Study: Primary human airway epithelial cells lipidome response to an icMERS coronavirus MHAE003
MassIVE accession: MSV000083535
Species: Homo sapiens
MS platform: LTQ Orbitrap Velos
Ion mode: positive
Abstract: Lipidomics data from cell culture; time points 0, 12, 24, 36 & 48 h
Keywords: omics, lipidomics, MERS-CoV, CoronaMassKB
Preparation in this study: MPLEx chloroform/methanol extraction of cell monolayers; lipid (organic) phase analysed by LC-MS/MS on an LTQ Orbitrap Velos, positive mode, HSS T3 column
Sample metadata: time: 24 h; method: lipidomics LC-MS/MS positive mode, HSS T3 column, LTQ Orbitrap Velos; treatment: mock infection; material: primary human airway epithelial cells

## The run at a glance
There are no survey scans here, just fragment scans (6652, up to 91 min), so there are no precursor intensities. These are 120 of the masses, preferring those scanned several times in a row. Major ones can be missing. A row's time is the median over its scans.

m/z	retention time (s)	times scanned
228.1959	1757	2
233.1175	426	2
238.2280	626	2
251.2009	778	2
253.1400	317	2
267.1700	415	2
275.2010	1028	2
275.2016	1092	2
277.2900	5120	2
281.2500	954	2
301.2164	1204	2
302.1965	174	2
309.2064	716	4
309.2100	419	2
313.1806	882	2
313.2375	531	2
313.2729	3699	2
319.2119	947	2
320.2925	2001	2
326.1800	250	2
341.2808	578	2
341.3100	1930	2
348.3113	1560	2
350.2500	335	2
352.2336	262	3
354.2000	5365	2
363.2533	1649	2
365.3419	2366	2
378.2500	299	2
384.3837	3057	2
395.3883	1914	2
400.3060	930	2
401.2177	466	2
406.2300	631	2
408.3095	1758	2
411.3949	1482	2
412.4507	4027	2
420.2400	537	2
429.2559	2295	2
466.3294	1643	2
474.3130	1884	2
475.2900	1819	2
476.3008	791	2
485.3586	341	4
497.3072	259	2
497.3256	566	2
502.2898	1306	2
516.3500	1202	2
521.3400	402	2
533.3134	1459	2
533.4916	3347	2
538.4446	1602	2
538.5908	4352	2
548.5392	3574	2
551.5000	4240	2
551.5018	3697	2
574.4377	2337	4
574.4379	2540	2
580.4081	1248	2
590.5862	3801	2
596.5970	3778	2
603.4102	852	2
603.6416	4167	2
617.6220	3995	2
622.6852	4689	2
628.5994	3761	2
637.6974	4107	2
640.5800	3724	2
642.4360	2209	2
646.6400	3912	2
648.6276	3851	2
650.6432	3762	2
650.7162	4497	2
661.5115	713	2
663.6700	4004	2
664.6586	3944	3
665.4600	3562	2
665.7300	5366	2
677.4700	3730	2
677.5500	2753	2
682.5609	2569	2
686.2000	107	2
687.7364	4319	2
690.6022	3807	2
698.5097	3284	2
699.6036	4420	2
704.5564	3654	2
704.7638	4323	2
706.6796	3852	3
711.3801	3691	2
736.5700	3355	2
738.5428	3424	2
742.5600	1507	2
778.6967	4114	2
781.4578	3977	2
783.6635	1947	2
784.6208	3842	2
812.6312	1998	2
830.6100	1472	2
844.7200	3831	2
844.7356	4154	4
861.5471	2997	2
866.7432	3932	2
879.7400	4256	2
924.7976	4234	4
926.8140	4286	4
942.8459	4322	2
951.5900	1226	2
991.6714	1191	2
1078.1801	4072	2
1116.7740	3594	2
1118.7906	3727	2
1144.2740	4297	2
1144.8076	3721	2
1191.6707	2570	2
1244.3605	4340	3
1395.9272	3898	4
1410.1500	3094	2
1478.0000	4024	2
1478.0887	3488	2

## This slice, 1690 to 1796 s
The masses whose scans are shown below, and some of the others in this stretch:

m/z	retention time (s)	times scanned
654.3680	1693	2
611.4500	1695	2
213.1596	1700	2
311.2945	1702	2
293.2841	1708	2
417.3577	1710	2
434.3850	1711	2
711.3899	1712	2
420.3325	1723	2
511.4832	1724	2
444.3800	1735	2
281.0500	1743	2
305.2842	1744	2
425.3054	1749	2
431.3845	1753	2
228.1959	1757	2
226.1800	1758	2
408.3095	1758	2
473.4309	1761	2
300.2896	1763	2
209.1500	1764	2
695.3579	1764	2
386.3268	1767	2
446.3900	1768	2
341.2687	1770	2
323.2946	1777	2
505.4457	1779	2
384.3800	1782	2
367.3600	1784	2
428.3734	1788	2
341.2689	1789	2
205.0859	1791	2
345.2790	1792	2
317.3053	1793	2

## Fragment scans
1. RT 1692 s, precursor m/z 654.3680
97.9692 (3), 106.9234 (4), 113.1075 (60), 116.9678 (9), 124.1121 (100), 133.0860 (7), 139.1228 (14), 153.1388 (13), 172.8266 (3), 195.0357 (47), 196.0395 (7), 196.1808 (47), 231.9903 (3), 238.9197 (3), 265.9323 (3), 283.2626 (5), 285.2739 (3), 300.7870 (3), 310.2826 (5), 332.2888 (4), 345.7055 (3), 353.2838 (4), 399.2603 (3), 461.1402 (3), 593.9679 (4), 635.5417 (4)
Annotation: Fragments with one fitting formula: 153.1388 C9H17N2+, 139.1228 C8H15N2+, 124.1121 C8H14N+, 113.1075 C6H13N2+.

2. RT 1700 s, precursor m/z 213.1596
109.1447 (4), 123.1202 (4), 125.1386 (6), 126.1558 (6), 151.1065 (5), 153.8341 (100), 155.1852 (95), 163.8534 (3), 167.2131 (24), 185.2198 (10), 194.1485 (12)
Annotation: The ion is C11H21N2O2+. This scan alone may not settle the call. Much of the strong signal is not assigned to this ion.

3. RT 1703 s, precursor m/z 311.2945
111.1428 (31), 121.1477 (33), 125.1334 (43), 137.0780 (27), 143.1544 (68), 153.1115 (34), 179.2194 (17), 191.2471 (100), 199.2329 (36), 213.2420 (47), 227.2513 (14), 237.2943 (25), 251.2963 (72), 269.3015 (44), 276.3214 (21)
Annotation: Best ion formula, uncertain: C20H39O2+. Much of the strong signal is not assigned to this ion.

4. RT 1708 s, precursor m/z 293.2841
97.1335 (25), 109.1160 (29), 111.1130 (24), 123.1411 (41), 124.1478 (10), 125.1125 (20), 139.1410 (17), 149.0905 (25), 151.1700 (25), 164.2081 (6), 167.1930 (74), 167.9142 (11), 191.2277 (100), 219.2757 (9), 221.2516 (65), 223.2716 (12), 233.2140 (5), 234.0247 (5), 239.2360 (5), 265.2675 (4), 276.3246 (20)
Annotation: The ion is C20H37O+. This scan alone may not settle the call. Much of the strong signal is not assigned to this ion.

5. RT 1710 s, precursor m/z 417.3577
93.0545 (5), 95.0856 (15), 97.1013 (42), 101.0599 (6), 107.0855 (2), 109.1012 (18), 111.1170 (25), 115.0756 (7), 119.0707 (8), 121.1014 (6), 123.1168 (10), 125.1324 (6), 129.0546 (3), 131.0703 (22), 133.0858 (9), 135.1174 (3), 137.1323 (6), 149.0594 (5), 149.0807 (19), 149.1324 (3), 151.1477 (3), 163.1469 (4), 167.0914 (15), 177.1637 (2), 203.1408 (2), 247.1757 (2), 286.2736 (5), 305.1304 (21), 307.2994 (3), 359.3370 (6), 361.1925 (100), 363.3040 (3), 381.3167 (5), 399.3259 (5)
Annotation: Best ion formula, uncertain: C24H49O5+.
Peaks:
- 93.0545 C3H9O3+
- 95.0856 C7H11+
- 97.1013 C7H13+
- 101.0599 C5H9O2+
- 109.1012 C8H13+
- 111.1170 C8H15+
- 115.0756 C6H11O2+
- 119.0707 C5H11O3+
- 121.1014 C9H13+
- 123.1168 C9H15+
- 125.1324 C9H17+
- 131.0703 C6H11O3+
- 137.1323 C10H17+
- 149.0807 C6H13O4+
- 167.0914 C6H15O5+
Chance of each structure for C24H48O5 [M+H]+:
- CCCCCCCCC=CCCCCCCCCOCC(O)COCC(O)CO (44%)
- something else (56%)

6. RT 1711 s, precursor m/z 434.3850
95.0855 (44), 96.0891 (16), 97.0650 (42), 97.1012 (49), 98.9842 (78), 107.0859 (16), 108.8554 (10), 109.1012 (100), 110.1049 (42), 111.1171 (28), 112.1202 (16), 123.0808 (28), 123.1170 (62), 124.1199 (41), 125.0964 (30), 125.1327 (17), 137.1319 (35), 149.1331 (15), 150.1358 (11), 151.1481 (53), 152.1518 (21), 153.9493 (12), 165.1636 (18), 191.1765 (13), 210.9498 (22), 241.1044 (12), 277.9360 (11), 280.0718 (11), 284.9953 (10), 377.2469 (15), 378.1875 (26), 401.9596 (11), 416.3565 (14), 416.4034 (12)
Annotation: Fragments with one fitting formula: 165.1636 C12H21+, 151.1481 C11H19+, 149.1331 C11H17+, 125.1327 C9H17+, 123.1170 C9H15+, 111.1171 C8H15+, 109.1012 C8H13+, 107.0859 C8H11+, 97.1012 C7H13+, 95.0855 C7H11+.

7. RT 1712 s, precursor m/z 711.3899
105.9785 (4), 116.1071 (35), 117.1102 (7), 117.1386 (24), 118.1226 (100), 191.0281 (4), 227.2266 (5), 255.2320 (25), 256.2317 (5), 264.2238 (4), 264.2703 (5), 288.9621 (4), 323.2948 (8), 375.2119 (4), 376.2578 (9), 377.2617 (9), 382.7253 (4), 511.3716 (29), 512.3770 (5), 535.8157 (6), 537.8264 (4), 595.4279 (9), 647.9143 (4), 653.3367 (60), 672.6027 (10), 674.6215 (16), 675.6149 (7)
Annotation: Fragments with one fitting formula: 118.1226 C6H16NO+, 117.1386 C6H17N2+.

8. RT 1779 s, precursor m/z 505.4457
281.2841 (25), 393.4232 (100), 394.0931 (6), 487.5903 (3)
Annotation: Tentative formulas, best first: C30H57N4O2+ 0.17.

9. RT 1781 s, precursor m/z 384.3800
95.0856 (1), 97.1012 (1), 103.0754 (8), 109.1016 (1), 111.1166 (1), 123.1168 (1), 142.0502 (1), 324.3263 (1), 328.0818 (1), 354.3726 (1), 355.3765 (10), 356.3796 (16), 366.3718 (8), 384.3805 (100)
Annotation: Best ion formula, uncertain: C24H50NO2+.

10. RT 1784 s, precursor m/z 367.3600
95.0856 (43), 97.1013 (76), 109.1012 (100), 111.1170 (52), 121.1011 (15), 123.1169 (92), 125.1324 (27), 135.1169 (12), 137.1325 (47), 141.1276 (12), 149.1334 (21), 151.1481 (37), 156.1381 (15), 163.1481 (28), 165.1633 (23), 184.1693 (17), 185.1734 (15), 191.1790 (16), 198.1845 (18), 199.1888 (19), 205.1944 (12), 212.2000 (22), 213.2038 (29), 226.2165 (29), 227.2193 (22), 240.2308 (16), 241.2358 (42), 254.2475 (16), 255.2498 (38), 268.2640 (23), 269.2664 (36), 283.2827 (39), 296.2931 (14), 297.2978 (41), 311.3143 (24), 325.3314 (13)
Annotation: Fragments with one fitting formula: 163.1481 C12H19+, 151.1481 C11H19+, 149.1334 C11H17+, 137.1325 C10H17+, 135.1169 C10H15+, 125.1324 C9H17+, 123.1169 C9H15+, 121.1011 C9H13+, 111.1170 C8H15+, 109.1012 C8H13+, 97.1013 C7H13+, 95.0856 C7H11+.

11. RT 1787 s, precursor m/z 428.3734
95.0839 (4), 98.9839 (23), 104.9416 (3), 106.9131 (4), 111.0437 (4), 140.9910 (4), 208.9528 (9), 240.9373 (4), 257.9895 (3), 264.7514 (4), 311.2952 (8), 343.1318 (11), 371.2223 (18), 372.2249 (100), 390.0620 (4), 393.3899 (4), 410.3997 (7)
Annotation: Best ion formula, uncertain: C25H50NO4+. This scan alone may not settle the call.

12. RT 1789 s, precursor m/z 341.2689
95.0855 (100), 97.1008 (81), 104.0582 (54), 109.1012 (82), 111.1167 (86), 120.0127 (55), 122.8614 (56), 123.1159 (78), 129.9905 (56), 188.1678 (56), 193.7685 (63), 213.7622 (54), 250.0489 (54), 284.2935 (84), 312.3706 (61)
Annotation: Best ion formula, uncertain: C20H37O4+.

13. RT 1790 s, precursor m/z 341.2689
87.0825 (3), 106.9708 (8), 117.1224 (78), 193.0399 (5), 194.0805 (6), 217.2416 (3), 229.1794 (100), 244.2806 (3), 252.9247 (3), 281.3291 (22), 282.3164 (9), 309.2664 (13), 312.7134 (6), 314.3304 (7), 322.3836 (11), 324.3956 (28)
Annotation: Best ion formula, uncertain: C20H37O4+. This scan alone may not settle the call.

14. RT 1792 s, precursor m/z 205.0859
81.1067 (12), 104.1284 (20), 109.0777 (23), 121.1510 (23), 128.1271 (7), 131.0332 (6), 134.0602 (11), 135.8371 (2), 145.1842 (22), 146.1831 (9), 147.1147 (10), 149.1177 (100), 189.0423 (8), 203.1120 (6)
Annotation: The ion is C12H13O3+. This scan alone may not settle the call. Much of the strong signal is not assigned to this ion.

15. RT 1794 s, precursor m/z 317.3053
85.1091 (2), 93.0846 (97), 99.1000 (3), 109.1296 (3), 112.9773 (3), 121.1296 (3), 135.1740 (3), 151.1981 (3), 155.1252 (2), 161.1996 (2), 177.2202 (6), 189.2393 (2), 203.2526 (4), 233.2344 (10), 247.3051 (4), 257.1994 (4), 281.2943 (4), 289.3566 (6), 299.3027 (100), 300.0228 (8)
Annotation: The ion is C19H41O3+. This scan alone may not settle the call. Much of the strong signal is not assigned to this ion.

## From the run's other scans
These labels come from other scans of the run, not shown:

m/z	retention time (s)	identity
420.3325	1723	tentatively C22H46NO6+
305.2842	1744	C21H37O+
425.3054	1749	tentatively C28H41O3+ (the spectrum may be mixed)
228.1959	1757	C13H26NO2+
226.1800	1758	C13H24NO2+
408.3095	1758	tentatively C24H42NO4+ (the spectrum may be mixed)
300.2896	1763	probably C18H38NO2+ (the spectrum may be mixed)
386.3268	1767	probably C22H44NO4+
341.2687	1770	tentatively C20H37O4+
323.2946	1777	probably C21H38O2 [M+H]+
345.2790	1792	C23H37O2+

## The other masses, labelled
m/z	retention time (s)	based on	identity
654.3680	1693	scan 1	unlabelled
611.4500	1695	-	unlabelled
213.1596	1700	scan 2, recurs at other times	probably C11H21N2O2+ (the spectrum may be mixed) (perhaps background, or a peak's tail)
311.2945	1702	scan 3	tentatively C20H39O2+ (the spectrum may be mixed)
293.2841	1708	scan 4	probably C20H37O+ (the spectrum may be mixed)
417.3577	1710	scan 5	tentatively C24H49O5+
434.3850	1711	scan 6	unlabelled
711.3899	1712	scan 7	unlabelled
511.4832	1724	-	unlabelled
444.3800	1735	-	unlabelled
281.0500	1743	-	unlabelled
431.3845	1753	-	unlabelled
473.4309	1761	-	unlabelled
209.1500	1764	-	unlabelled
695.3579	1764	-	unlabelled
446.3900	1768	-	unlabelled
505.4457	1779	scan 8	unlabelled
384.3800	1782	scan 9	tentatively C24H50NO2+
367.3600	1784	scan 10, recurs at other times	unlabelled (perhaps background, or a peak's tail)
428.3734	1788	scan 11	tentatively C25H50NO4+
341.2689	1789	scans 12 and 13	tentatively C20H37O4+
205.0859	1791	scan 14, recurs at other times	probably C12H13O3+ (the spectrum may be mixed) (perhaps background, or a peak's tail)
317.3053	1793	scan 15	probably C19H41O3+ (the spectrum may be mixed)